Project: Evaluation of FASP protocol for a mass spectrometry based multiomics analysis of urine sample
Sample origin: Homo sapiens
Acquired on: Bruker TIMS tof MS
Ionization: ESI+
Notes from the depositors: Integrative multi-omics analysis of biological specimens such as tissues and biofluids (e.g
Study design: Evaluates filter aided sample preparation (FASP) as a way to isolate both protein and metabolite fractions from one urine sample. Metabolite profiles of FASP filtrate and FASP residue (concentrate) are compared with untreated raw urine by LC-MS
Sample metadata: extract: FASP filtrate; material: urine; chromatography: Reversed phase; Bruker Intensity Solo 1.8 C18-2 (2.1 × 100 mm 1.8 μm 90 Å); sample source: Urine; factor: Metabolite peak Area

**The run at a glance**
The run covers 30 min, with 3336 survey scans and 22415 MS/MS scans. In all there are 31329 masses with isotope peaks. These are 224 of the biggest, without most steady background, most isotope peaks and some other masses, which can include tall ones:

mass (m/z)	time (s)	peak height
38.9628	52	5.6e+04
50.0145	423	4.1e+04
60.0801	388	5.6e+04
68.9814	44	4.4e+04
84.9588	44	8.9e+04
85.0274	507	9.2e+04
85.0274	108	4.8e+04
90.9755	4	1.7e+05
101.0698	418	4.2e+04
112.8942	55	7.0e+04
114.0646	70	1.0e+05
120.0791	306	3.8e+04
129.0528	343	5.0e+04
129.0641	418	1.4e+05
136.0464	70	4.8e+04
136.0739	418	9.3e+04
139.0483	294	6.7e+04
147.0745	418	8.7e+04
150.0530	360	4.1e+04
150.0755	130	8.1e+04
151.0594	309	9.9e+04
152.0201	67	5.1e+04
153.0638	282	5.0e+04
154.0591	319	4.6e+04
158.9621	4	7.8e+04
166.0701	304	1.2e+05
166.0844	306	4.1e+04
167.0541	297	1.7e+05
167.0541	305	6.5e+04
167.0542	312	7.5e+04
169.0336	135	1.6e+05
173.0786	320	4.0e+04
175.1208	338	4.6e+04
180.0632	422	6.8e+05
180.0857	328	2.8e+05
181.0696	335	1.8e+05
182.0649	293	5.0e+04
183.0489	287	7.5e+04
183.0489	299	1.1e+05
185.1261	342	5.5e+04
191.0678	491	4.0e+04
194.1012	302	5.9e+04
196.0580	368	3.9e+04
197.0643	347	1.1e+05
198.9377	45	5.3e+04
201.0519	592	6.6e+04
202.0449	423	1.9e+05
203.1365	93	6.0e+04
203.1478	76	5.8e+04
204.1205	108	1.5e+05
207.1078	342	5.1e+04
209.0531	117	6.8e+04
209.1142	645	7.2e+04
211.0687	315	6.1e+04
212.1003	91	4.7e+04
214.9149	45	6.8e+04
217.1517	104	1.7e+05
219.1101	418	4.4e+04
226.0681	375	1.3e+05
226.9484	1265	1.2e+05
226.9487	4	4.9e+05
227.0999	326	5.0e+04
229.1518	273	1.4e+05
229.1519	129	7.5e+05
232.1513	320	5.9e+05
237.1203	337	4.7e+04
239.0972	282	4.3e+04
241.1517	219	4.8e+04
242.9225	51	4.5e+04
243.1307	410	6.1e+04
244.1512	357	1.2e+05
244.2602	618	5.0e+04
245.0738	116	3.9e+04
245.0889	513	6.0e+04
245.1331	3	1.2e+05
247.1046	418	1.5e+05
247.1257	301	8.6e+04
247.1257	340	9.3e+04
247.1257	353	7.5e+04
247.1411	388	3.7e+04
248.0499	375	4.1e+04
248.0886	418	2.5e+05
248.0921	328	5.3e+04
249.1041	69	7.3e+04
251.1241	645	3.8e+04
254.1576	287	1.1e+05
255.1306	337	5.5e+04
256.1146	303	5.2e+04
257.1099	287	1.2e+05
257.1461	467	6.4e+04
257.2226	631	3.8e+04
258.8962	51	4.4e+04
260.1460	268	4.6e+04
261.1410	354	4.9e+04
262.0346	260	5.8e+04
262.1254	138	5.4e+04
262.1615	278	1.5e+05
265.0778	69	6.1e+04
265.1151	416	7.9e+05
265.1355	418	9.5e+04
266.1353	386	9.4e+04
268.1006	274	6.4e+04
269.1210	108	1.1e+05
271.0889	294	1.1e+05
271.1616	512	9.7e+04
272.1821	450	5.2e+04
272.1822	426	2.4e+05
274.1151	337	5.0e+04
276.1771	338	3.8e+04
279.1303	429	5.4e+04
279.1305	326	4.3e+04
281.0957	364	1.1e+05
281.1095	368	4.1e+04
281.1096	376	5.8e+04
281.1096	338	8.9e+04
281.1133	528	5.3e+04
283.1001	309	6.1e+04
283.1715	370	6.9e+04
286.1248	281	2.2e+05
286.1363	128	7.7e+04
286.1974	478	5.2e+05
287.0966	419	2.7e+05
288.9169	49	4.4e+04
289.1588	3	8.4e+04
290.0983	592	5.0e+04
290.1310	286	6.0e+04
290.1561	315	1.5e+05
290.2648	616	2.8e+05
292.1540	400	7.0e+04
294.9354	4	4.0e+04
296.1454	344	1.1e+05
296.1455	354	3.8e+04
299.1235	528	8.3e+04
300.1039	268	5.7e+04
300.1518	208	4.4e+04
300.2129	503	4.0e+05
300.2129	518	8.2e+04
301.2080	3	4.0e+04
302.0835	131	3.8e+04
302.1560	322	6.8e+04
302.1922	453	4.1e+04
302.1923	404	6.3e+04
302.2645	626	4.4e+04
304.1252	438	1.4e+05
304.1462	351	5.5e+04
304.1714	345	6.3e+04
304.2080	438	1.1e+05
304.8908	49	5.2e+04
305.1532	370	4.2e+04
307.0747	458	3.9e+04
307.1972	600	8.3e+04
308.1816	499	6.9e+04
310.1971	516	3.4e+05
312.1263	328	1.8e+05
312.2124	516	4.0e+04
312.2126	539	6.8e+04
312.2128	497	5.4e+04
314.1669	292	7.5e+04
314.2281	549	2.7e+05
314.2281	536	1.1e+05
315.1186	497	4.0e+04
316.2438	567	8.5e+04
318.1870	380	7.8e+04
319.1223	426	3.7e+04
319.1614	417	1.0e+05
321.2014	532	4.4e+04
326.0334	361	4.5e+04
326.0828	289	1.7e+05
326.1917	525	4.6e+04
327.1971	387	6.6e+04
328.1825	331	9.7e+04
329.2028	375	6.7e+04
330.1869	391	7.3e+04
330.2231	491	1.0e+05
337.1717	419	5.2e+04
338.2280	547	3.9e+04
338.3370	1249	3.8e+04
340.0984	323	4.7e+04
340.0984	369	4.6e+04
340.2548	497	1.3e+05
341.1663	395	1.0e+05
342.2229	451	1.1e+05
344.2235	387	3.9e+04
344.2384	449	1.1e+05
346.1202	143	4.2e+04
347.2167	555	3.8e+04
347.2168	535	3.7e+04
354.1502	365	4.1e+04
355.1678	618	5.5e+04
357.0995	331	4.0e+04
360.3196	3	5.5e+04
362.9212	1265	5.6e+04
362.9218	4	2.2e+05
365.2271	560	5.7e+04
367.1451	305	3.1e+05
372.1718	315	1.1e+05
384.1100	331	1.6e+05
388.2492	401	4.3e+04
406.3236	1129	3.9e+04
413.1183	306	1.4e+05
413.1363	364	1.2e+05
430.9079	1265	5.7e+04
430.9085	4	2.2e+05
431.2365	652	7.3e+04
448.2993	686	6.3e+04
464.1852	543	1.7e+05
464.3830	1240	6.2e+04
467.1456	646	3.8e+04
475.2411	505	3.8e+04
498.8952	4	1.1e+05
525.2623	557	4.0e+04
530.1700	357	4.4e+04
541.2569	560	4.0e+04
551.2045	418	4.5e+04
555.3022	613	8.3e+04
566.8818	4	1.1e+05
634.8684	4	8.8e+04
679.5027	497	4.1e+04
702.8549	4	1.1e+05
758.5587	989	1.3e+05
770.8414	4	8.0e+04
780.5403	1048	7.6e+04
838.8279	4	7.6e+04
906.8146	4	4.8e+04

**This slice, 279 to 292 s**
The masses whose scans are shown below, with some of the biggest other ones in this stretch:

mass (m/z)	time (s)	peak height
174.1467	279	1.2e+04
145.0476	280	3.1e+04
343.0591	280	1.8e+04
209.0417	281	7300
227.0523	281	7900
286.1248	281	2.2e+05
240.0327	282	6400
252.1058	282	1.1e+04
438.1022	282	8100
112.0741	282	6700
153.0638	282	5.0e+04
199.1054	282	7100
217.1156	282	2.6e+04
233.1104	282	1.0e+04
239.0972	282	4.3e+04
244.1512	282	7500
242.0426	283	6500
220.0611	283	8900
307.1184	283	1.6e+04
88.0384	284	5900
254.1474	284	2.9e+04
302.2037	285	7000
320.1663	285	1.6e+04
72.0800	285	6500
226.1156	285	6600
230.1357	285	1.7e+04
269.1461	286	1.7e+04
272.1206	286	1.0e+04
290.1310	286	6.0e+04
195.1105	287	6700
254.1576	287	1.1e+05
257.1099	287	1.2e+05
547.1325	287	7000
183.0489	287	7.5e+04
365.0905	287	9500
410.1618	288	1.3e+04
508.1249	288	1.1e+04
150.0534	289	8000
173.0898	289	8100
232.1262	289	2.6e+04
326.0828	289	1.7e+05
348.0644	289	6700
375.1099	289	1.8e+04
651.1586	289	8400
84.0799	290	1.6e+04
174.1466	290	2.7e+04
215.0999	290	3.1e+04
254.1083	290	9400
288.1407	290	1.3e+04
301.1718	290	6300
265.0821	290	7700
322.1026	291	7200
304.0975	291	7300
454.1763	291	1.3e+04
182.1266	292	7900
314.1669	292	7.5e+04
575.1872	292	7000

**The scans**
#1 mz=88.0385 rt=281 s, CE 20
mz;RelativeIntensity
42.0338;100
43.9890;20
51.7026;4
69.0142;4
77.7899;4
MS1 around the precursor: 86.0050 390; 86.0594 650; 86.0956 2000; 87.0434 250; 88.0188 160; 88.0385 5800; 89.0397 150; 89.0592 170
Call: The ion is C3H6NO2+.
Annotated peaks:
42.0338: C2H4N+ (CH2O2 lost)
Ranked candidates for C3H5NO2 [M+H]+:
2-Oxazolidinone, O=C1NCCO1 (32%)
Dehydroalanine, C=C(N)C(=O)O (5%)
something else (63%)

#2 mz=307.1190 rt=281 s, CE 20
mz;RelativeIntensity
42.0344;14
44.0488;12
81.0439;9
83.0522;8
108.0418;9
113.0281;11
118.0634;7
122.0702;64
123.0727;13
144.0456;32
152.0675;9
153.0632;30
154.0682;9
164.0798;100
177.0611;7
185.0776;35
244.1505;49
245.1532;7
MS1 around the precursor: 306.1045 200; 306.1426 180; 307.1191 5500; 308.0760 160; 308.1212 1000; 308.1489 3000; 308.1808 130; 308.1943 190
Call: Ion C14H19N4O2S+, likely [M]+ of C14H19N4O2S; structure open. Class: Diazines.
Annotated peaks:
42.0344: C2H4N+
44.0488: C2H6N+
81.0439: C4H5N2+
118.0634: C8H8N+
122.0702: C6H8N3+
153.0632: C7H9N2O2+
164.0798: C8H10N3O+
Ranked candidates for C14H19N4O2S [M]+:
CC(=O)Nc1nc(C)ncc1C[n+]1csc(CCO)c1C (in silico) (13%)
CC(=O)OCCc1sc[n+](Cc2cnc(C)nc2N)c1C (8%)
something else (79%)

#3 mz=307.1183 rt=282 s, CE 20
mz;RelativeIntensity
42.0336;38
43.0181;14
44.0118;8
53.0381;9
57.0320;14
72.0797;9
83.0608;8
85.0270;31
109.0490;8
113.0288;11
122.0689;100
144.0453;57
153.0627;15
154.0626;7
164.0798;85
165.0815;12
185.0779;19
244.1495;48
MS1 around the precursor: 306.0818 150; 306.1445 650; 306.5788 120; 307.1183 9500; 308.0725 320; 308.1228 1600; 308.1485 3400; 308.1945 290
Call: Ion C14H19N4O2S+, likely [M]+ of C14H19N4O2S; structure open. Class: Diazines.
Annotated peaks:
42.0336: C2H4N+
43.0181: C2H3O+
44.0118: CH2NO+
53.0381: C4H5+
72.0797: C4H10N+
83.0608: C4H7N2+
85.0270: C4H5O2+
109.0490: C4H5N4+
122.0689: C6H8N3+
164.0798: C8H10N3O+
Ranked candidates for C14H19N4O2S [M]+:
CC(=O)Nc1nc(C)ncc1C[n+]1csc(CCO)c1C (in silico) (13%)
CC(=O)OCCc1sc[n+](Cc2cnc(C)nc2N)c1C (8%)
something else (79%)

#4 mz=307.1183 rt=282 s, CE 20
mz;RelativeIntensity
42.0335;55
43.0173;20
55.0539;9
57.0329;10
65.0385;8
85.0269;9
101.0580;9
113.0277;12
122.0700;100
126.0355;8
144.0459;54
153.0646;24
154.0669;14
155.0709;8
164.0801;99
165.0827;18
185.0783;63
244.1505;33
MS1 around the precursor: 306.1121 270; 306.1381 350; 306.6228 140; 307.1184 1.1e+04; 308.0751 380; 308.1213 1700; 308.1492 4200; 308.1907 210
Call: Ion C14H19N4O2S+, likely [M]+ of C14H19N4O2S; structure open. Class: Diazines.
Annotated peaks:
42.0335: C2H4N+
43.0173: C2H3O+
55.0539: C4H7+
57.0329: C3H5O+
65.0385: C5H5+
85.0269: C4H5O2+
122.0700: C6H8N3+
126.0355: C6H8NS+
144.0459: C6H10NOS+
153.0646: C7H9N2O2+
154.0669: C8H12NS+
164.0801: C8H10N3O+
Ranked candidates for C14H19N4O2S [M]+:
CC(=O)Nc1nc(C)ncc1C[n+]1csc(CCO)c1C (in silico) (13%)
CC(=O)OCCc1sc[n+](Cc2cnc(C)nc2N)c1C (8%)
something else (79%)

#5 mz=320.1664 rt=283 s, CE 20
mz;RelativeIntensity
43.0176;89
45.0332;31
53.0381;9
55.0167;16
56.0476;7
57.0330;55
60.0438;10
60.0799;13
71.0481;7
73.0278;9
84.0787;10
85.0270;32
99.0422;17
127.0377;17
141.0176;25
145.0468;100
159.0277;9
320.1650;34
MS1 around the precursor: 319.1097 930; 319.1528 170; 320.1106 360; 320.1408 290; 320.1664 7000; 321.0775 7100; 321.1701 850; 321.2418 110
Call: Fragments with one fitting formula: 84.0787 C5H10N+, 73.0278 C3H5O2+, 60.0799 C3H10N+, 60.0438 C2H6NO+, 57.0330 C3H5O+, 56.0476 C3H6N+, 55.0167 C3H3O+, 45.0332 C2H5O+, 43.0176 C2H3O+. Formula candidates: C12H27NNaO7+ 0.11. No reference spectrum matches.

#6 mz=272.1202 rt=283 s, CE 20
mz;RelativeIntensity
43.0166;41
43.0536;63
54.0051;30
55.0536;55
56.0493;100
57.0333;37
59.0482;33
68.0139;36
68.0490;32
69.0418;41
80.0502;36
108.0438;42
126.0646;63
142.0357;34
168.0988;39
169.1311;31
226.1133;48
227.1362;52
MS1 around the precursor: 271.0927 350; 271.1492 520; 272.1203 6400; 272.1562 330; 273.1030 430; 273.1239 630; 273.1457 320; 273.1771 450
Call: Ion C11H18N3O5+, likely [M+H-H2O]+ of C11H19N3O6; structure open. Another ion of the same compound would help confirm this.
Annotated peaks:
43.0166: C2H3O+
43.0536: C3H7+
55.0536: C4H7+
56.0493: C3H6N+
57.0333: C3H5O+
59.0482: C3H7O+
68.0139: C3H2NO+
68.0490: C4H6N+
80.0502: C5H6N+
108.0438: C6H6NO+
126.0646: C5H8N3O+
168.0988: C4H14N3O4+
169.1311: C9H17N2O+

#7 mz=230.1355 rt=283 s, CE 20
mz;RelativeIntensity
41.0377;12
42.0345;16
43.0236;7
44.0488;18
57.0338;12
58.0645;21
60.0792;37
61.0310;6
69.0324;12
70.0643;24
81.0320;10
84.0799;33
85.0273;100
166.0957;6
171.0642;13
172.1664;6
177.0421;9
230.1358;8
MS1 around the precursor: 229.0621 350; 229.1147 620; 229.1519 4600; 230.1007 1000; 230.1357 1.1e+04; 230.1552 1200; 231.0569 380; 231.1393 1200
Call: The ion is C11H20NO4+.
Annotated peaks:
41.0377: C3H5+
42.0345: C2H4N+
44.0488: C2H6N+
57.0338: C3H5O+
58.0645: C3H8N+
60.0792: C3H10N+
69.0324: C4H5O+
70.0643: C4H8N+
81.0320: C5H5O+
84.0799: C5H10N+
85.0273: C4H5O2+
171.0642: C8H11O4+ (C3H9N lost)
230.1358: precursor

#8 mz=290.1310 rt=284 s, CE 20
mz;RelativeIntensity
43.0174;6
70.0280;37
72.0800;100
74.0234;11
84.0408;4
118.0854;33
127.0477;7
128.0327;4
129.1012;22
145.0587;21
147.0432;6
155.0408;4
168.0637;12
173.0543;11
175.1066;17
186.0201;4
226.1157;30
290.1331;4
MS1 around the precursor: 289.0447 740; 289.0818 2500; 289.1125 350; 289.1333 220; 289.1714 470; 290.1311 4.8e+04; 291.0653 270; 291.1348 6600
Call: Ion C11H20N3O6+, likely [M+H]+ of C11H19N3O6; structure open.
Annotated peaks:
43.0174: C2H3O+
70.0280: C3H4NO+
72.0800: C4H10N+
74.0234: C2H4NO2+
118.0854: C5H12NO2+
127.0477: C5H7N2O2+
129.1012: C6H13N2O+
145.0587: C5H9N2O3+
147.0432: C9H7O2+
168.0637: C8H10NO3+
173.0543: C6H9N2O4+
175.1066: C7H15N2O3+
226.1157: C10H16N3O3+ (CH2O2 + H2O lost)
290.1331: precursor
Ranked candidates for C11H19N3O6 [M+H]+:
Asp-Gly-Val, CC(C)C(NC(=O)CNC(=O)C(N)CC(=O)O)C(=O)O (9%)
CC(C)C(NC(=O)CNC(=O)CC(N)C(=O)O)C(=O)O (in silico) (5%)
something else (86%)

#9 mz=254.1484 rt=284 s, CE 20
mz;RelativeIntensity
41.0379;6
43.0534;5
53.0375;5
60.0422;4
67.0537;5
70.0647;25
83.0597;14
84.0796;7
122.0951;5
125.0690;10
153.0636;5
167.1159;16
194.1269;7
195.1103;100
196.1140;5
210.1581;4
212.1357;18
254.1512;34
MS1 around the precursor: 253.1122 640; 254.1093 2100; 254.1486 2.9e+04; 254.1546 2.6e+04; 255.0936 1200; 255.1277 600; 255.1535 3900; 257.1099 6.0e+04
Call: Formula candidates: C12H20N3O3+ 0.61. The first would be C12H19N3O3 as [M+H]+. Under C12H20N3O3+: fragment formulas: 210.1581 C11H20N3O+, 195.1103 C10H15N2O2+, 194.1269 C10H16N3O+, 167.1159 C9H15N2O+, 153.0636 C7H9N2O2+, 125.0690 C6H9N2O+, 122.0951 C8H12N+, 84.0796 C5H10N+, 83.0597 C4H7N2+, 70.0647 C4H8N+, 67.0537 C5H7+, 60.0422 C2H6NO+, 53.0375 C4H5+, 43.0534 C3H7+, 41.0379 C3H5+. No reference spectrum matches. The spectrum may be mixed.

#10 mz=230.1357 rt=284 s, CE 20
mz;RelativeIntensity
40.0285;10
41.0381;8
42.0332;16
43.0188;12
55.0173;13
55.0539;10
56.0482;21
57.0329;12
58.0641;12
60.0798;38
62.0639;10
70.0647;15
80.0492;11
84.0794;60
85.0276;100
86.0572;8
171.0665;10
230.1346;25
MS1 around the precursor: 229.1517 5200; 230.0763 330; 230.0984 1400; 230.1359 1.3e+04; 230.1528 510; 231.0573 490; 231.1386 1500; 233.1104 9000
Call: The ion is C11H20NO4+.
Annotated peaks:
41.0381: C3H5+
42.0332: C2H4N+
43.0188: C2H3O+
55.0173: C3H3O+
55.0539: C4H7+
56.0482: C3H6N+
57.0329: C3H5O+
58.0641: C3H8N+
60.0798: C3H10N+
70.0647: C4H8N+
80.0492: C5H6N+
84.0794: C5H10N+
85.0276: C4H5O2+

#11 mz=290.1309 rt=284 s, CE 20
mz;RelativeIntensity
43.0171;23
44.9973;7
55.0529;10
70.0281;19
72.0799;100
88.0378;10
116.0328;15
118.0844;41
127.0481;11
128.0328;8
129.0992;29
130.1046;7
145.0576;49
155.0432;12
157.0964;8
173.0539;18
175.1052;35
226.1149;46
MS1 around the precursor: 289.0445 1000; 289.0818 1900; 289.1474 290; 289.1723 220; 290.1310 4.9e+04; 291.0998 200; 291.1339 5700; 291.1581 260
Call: Ion C11H20N3O6+, likely [M+H]+ of C11H19N3O6; structure open.
Annotated peaks:
43.0171: C2H3O+
44.9973: CHO2+
55.0529: C4H7+
70.0281: C3H4NO+
72.0799: C4H10N+
88.0378: C3H6NO2+
116.0328: C4H6NO3+
118.0844: C5H12NO2+
127.0481: C5H7N2O2+
128.0328: C5H6NO3+
155.0432: C6H7N2O3+
157.0964: C7H13N2O2+
173.0539: C6H9N2O4+
175.1052: C7H15N2O3+
Ranked candidates for C11H19N3O6 [M+H]+:
Asp-Gly-Val, CC(C)C(NC(=O)CNC(=O)C(N)CC(=O)O)C(=O)O (9%)
CC(C)C(NC(=O)CNC(=O)CC(N)C(=O)O)C(=O)O (in silico) (5%)
something else (86%)

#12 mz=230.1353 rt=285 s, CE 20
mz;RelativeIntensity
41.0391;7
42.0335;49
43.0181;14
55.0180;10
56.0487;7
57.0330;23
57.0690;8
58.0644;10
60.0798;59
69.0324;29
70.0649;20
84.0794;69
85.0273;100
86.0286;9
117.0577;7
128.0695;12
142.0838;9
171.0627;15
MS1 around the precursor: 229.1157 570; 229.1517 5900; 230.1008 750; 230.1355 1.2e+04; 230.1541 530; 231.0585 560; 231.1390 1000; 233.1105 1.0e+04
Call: The ion is C11H20NO4+.
Annotated peaks:
41.0391: C3H5+
42.0335: C2H4N+
43.0181: C2H3O+
55.0180: C3H3O+
56.0487: C3H6N+
57.0330: C3H5O+
57.0690: C4H9+
58.0644: C3H8N+
60.0798: C3H10N+
69.0324: C4H5O+
70.0649: C4H8N+
84.0794: C5H10N+
85.0273: C4H5O2+
128.0695: C6H10NO2+
142.0838: C7H12NO2+ (C4H8O2 lost)
171.0627: C8H11O4+ (C3H9N lost)

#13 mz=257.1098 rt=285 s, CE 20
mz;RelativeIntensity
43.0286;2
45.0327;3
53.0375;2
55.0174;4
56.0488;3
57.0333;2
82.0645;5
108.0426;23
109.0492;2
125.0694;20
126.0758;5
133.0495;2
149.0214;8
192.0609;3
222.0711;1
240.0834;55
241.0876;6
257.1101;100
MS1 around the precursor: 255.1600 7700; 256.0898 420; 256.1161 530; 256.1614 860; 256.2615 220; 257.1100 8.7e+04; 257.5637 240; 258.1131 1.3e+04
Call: Best ion formula, uncertain: C11H17N2O5+.
Annotated peaks:
45.0327: C2H5O+
55.0174: C3H3O+
56.0488: C3H6N+
82.0645: C5H8N+
108.0426: C6H6NO+
125.0694: C6H9N2O+
149.0214: C8H5O3+
240.0834: C11H14NO5+ (NH3 lost)
257.1101: precursor
Ranked candidates for C11H16N2O5 [M+H]+:
1-(beta-Ribofuranosyl)-1,4-dihydronicotinamide, NC(=O)C1=CN(C2OC(CO)C(O)C2O)C=CC1 (47%)
something else (53%)

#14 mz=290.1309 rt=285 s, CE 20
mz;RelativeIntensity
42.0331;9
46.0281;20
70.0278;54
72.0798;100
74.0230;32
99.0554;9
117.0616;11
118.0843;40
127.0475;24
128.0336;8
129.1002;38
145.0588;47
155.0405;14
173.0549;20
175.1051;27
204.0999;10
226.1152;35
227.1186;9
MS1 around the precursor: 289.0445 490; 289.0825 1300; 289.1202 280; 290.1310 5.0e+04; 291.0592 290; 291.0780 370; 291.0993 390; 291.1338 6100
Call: Ion C11H20N3O6+, likely [M+H]+ of C11H19N3O6; structure open.
Annotated peaks:
42.0331: C2H4N+
46.0281: CH4NO+
70.0278: C3H4NO+
72.0798: C4H10N+
74.0230: C2H4NO2+
99.0554: C4H7N2O+
118.0843: C5H12NO2+
128.0336: C5H6NO3+
129.1002: C6H13N2O+
145.0588: C5H9N2O3+
173.0549: C6H9N2O4+
175.1051: C7H15N2O3+
Ranked candidates for C11H19N3O6 [M+H]+:
Asp-Gly-Val, CC(C)C(NC(=O)CNC(=O)C(N)CC(=O)O)C(=O)O (9%)
CC(C)C(NC(=O)CNC(=O)CC(N)C(=O)O)C(=O)O (in silico) (5%)
something else (86%)

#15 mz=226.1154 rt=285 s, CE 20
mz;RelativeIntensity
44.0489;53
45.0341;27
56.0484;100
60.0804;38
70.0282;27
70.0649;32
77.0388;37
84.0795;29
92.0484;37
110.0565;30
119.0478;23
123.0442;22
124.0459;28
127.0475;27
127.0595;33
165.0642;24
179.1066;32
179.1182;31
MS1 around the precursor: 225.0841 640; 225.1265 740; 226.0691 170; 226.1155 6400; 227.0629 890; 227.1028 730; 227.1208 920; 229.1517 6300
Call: Elutes with scan 8, which has this ion among its fragments, so it may be a piece formed before the scan. From this scan alone: Fragments with one fitting formula: 84.0795 C5H10N+, 70.0649 C4H8N+, 70.0282 C3H4NO+, 60.0804 C3H10N+, 56.0484 C3H6N+, 45.0341 C2H5O+, 44.0489 C2H6N+. Often a marker: 84.0795 (lysine or pipecolate immonium), 70.0649 (proline immonium); isomers are possible. No confident formula. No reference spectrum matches.

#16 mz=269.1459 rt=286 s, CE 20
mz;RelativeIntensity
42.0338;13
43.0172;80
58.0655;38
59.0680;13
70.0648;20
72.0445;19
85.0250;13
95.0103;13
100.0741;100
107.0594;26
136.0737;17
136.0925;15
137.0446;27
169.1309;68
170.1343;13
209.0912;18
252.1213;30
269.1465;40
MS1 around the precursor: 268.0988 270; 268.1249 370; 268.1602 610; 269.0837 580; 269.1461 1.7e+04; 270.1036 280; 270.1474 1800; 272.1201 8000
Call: Neutral losses: NH3 to 252.1213. Formula candidates: C13H21N2O4+ 0.81. The first would be C13H20N2O4 as [M+H]+. Under C13H21N2O4+: fragment formulas: 252.1213 C13H18NO4+, 209.0912 C10H13N2O3+, 169.1309 C9H17N2O+, 136.0737 C8H10NO+, 107.0594 C6H7N2+, 100.0741 C5H10NO+, 72.0445 C3H6NO+, 70.0648 C4H8N+, 58.0655 C3H8N+, 43.0172 C2H3O+, 42.0338 C2H4N+. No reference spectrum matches.

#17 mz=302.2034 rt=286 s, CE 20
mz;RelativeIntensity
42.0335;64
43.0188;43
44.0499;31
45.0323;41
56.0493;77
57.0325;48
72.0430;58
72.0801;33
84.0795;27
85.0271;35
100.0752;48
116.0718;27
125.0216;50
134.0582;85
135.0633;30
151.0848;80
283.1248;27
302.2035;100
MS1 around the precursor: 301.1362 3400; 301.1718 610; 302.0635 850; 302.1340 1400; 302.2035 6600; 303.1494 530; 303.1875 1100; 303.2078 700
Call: Fragments with one fitting formula: 84.0795 C5H10N+, 72.0801 C4H10N+, 72.0430 C3H6NO+, 57.0325 C3H5O+, 56.0493 C3H6N+, 45.0323 C2H5O+, 44.0499 C2H6N+, 43.0188 C2H3O+, 42.0335 C2H4N+. Often a marker: 84.0795 (lysine or pipecolate immonium); isomers are possible. Formula candidates: C14H28N3O4+ 0.11. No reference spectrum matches.

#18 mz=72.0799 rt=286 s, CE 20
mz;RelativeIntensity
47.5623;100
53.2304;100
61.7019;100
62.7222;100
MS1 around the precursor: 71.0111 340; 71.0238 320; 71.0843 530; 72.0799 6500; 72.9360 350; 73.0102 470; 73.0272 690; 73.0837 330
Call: Comes out with scan 8, whose fragments include this mass, so it may be a piece formed before the scan. Without that clue: The ion is C4H10N+. This scan alone may not settle the call. Some main peaks are unassigned, so the spectrum may be mixed.

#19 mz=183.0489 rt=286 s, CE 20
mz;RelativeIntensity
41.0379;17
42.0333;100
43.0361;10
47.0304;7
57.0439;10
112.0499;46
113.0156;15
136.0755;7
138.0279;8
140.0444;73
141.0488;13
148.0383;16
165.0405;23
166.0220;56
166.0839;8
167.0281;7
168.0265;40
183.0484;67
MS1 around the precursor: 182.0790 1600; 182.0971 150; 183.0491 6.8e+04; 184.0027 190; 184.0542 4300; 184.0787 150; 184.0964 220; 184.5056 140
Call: The ion is C6H7N4O3+. Class: Imidazopyrimidines.
Annotated peaks:
41.0379: C3H5+
42.0333: C2H4N+
57.0439: C2H5N2+
112.0499: C4H6N3O+ (C2HNO2 lost)
138.0279: C5H4N3O2+ (CH3NO lost)
140.0444: C5H6N3O2+ (HNCO lost)
165.0405: C6H5N4O2+ (H2O lost)
166.0220: C6H4N3O3+ (NH3 lost)
183.0484: precursor

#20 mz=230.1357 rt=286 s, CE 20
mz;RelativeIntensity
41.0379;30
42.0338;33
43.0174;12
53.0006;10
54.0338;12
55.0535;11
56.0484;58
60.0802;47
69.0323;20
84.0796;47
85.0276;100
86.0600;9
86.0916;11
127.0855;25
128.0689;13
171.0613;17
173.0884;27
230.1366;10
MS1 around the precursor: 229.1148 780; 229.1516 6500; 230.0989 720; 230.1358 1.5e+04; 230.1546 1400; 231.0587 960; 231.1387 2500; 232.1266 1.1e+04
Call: The ion is C11H20NO4+.
Annotated peaks:
41.0379: C3H5+
42.0338: C2H4N+
43.0174: C2H3O+
53.0006: C3HO+
54.0338: C3H4N+
55.0535: C4H7+
56.0484: C3H6N+
60.0802: C3H10N+
69.0323: C4H5O+
84.0796: C5H10N+
85.0276: C4H5O2+
86.0600: C4H8NO+
128.0689: C6H10NO2+
230.1366: precursor

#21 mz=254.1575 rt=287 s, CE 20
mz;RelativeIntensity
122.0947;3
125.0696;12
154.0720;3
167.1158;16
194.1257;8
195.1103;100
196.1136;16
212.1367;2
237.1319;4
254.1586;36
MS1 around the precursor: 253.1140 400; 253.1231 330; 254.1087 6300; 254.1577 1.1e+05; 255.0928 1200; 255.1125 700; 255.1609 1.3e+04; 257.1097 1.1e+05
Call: Tentatively Verpacamide A, NC(N)=NCCCC1NC(=O)C2CCCN2C1=O or a related isomer (C11H19N5O2, [M+H]+). Class: Carboxylic acids and derivatives. This scan alone may not settle the call.
Annotated peaks:
125.0696: C6H9N2O+
194.1257: C10H16N3O+ (CH4N2O lost)
237.1319: C11H17N4O2+ (NH3 lost)
254.1586: precursor

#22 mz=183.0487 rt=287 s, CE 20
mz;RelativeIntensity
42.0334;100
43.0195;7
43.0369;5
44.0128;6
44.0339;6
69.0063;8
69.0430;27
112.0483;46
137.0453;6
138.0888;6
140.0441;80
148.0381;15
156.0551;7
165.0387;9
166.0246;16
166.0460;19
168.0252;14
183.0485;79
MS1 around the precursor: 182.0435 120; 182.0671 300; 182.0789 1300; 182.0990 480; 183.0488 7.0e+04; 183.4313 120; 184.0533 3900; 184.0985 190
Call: The ion is C6H7N4O3+. Class: Imidazopyrimidines.
Annotated peaks:
42.0334: C2H4N+
43.0195: C2H3O+
44.0128: CH2NO+
69.0063: C2HN2O+
69.0430: C3H5N2+
112.0483: C4H6N3O+ (C2HNO2 lost)
137.0453: C5H5N4O+ (CH2O2 lost)
140.0441: C5H6N3O2+ (HNCO lost)
165.0387: C6H5N4O2+ (H2O lost)
166.0246: C6H4N3O3+ (NH3 lost)
183.0485: precursor

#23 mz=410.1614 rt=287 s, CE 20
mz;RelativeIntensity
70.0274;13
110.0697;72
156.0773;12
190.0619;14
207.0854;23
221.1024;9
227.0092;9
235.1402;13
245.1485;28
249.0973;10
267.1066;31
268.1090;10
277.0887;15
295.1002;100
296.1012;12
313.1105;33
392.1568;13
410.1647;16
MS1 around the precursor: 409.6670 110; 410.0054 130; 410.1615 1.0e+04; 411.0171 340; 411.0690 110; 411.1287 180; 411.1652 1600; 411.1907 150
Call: Ion C17H24N5O7+, likely [M+H]+ of C17H23N5O7; structure open. This scan alone may not settle the call.
Annotated peaks:
70.0274: C3H4NO+
110.0697: C5H8N3+
245.1485: C11H21N2O4+
267.1066: C11H15N4O4+
295.1002: C12H15N4O5+
313.1105: C12H17N4O6+ (C5H7NO lost)
392.1568: C17H22N5O6+ (H2O lost)
410.1647: precursor
Ranked candidates for C17H23N5O7 [M+H]+:
CC(=O)NC(CC(=O)O)C(=O)NC(Cc1cnc[nH]1)C(=O)N1CCCC1C(=O)O (in silico) (15%)
something else (85%)

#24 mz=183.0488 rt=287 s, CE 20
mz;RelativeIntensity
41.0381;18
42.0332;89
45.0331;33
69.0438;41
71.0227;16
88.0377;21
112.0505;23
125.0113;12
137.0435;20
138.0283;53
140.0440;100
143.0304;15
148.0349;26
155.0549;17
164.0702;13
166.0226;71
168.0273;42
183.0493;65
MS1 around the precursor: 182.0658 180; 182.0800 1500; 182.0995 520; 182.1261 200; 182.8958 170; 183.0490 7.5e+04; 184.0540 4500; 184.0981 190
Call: The ion is C6H7N4O3+. Class: Imidazopyrimidines.
Annotated peaks:
41.0381: C3H5+
42.0332: C2H4N+
45.0331: C2H5O+
69.0438: C3H5N2+
71.0227: C2H3N2O+
112.0505: C4H6N3O+ (C2HNO2 lost)
137.0435: C5H5N4O+ (CH2O2 lost)
138.0283: C5H4N3O2+ (CH3NO lost)
140.0440: C5H6N3O2+ (HNCO lost)
155.0549: C5H7N4O2+ (CO lost)
166.0226: C6H4N3O3+ (NH3 lost)
183.0493: precursor

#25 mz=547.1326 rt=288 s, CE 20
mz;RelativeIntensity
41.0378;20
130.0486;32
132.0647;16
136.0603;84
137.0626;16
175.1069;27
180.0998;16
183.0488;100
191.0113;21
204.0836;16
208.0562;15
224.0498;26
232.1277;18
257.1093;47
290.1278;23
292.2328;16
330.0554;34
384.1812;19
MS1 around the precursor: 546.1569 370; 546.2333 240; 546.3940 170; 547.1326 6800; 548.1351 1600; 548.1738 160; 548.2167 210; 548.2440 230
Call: Fragments with one fitting formula: 41.0378 C3H5+. No confident formula. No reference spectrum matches.

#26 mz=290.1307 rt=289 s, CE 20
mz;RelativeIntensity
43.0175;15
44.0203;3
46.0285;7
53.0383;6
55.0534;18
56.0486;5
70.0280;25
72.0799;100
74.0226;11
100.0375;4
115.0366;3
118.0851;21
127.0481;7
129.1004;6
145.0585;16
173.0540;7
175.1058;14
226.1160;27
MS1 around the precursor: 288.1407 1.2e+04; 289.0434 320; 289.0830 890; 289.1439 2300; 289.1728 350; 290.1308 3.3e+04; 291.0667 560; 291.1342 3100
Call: Ion C11H20N3O6+, likely [M+H]+ of C11H19N3O6; structure open.
Annotated peaks:
43.0175: C2H3O+
46.0285: CH4NO+
53.0383: C4H5+
55.0534: C4H7+
56.0486: C3H6N+
70.0280: C3H4NO+
72.0799: C4H10N+
74.0226: C2H4NO2+
118.0851: C5H12NO2+
127.0481: C5H7N2O2+
129.1004: C6H13N2O+
145.0585: C5H9N2O3+
173.0540: C6H9N2O4+
175.1058: C7H15N2O3+
226.1160: C10H16N3O3+ (CH2O2 + H2O lost)
Ranked candidates for C11H19N3O6 [M+H]+:
Asp-Gly-Val, CC(C)C(NC(=O)CNC(=O)C(N)CC(=O)O)C(=O)O (9%)
CC(C)C(NC(=O)CNC(=O)CC(N)C(=O)O)C(=O)O (in silico) (5%)
something else (86%)

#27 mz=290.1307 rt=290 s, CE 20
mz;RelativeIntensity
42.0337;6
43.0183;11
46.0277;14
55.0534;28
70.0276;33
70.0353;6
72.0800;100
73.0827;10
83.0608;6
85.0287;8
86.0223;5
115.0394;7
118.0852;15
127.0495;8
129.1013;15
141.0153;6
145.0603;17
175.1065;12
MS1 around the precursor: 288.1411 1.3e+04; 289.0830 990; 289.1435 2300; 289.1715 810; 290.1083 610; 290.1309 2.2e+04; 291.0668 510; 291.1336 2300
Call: Ion C11H20N3O6+, likely [M+H]+ of C11H19N3O6; structure open.
Annotated peaks:
42.0337: C2H4N+
43.0183: C2H3O+
46.0277: CH4NO+
55.0534: C4H7+
70.0276: C3H4NO+
72.0800: C4H10N+
83.0608: C4H7N2+
85.0287: C4H5O2+
86.0223: C3H4NO2+
115.0394: C5H7O3+
118.0852: C5H12NO2+
127.0495: C5H7N2O2+
129.1013: C6H13N2O+
145.0603: C5H9N2O3+
175.1065: C7H15N2O3+
Ranked candidates for C11H19N3O6 [M+H]+:
Asp-Gly-Val, CC(C)C(NC(=O)CNC(=O)C(N)CC(=O)O)C(=O)O (9%)
CC(C)C(NC(=O)CNC(=O)CC(N)C(=O)O)C(=O)O (in silico) (5%)
something else (86%)

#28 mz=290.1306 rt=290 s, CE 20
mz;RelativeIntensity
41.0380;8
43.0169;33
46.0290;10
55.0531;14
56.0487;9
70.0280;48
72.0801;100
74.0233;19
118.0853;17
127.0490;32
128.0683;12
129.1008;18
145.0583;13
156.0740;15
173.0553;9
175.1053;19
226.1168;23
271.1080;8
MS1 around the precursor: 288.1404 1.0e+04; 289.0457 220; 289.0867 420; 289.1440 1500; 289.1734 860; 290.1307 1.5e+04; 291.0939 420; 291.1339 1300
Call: Ion C11H20N3O6+, likely [M+H]+ of C11H19N3O6; structure open.
Annotated peaks:
41.0380: C3H5+
43.0169: C2H3O+
46.0290: CH4NO+
55.0531: C4H7+
56.0487: C3H6N+
70.0280: C3H4NO+
72.0801: C4H10N+
74.0233: C2H4NO2+
118.0853: C5H12NO2+
127.0490: C5H7N2O2+
128.0683: C6H10NO2+
129.1008: C6H13N2O+
145.0583: C5H9N2O3+
156.0740: C6H10N3O2+
173.0553: C6H9N2O4+
175.1053: C7H15N2O3+
226.1168: C10H16N3O3+ (CH2O2 + H2O lost)
Ranked candidates for C11H19N3O6 [M+H]+:
Asp-Gly-Val, CC(C)C(NC(=O)CNC(=O)C(N)CC(=O)O)C(=O)O (9%)
CC(C)C(NC(=O)CNC(=O)CC(N)C(=O)O)C(=O)O (in silico) (5%)
something else (86%)

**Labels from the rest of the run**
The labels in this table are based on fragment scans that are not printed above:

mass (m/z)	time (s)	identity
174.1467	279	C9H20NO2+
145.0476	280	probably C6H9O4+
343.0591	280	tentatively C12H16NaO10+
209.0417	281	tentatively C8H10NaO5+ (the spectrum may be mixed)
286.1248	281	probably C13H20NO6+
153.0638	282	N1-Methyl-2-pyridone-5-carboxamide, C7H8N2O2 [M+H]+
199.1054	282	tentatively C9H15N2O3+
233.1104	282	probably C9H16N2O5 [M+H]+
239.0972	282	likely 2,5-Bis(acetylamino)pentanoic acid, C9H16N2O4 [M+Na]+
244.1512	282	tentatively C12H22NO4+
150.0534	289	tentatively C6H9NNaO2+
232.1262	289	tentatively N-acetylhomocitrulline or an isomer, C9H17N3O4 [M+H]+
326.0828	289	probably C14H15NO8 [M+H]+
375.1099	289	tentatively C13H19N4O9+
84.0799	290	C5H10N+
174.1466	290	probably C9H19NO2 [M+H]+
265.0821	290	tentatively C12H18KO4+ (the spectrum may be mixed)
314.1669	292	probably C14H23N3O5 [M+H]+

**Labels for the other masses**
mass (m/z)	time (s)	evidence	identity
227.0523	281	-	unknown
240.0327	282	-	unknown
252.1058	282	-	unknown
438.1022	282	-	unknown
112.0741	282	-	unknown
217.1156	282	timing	probably [M+H]+ of the molecule that gives 239.0972 (likely 2,5-Bis(acetylamino)pentanoic acid)
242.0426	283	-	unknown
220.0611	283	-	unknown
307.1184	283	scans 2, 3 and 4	probably C14H19N4O2S [M]+
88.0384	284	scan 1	C3H6NO2+
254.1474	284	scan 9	unknown
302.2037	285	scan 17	unknown
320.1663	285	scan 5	unknown
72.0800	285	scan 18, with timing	C4H10N+, probably an in-source fragment of the molecule that gives 290.1310 (C11H19N3O6)
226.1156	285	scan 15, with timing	probably an in-source fragment of the molecule that gives 290.1310 (C11H19N3O6)
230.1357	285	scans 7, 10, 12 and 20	C11H20NO4+
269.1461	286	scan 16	unknown
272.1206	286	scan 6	probably C11H19N3O6 [M+H-H2O]+
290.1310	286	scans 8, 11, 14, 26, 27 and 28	probably C11H19N3O6 [M+H]+
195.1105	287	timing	probably an in-source fragment of the molecule that gives 254.1576 (tentatively Verpacamide A or an isomer)
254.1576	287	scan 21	tentatively Verpacamide A or an isomer, C11H19N5O2 [M+H]+
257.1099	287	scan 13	tentatively C11H17N2O5+
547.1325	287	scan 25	unknown
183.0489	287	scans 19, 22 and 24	C6H7N4O3+
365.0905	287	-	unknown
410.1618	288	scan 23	probably C17H23N5O7 [M+H]+
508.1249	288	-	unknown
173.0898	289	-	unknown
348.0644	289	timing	probably [M+Na]+ of the molecule that gives 326.0828 (C14H15NO8)
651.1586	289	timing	probably [2M+H]+ of the molecule that gives 326.0828 (C14H15NO8)
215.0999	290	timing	probably [M+H-NH3]+ of the molecule that gives 232.1262 (tentatively N-acetylhomocitrulline or an isomer)
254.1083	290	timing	probably [M+Na]+ of the molecule that gives 232.1262 (tentatively N-acetylhomocitrulline or an isomer)
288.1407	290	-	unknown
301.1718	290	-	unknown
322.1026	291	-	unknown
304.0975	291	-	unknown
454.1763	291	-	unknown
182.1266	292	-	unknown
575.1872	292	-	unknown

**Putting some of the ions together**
- At 282 s, 2 masses probably come from one molecule, likely 2,5-Bis(acetylamino)pentanoic acid (C9H16N2O4): 239.0972 [M+Na]+ and 217.1156 [M+H]+.
- At 286 s, 3 masses probably come from one molecule, C11H19N3O6: 290.1310 [M+H]+, 72.0800 fragment and 226.1156 fragment.
- At 287 s, 2 masses probably come from one molecule, tentatively Verpacamide A or an isomer (C11H19N5O2): 254.1576 [M+H]+ and 195.1105 fragment.
- At 289 s, 3 masses probably come from one molecule, tentatively N-acetylhomocitrulline or an isomer (C9H17N3O4): 232.1262 [M+H]+, 254.1083 [M+Na]+ and 215.0999 [M+H-NH3]+.
- At 289 s, 3 masses probably come from one molecule, C14H15NO8: 326.0828 [M+H]+, 348.0644 [M+Na]+ and 651.1586 [2M+H]+.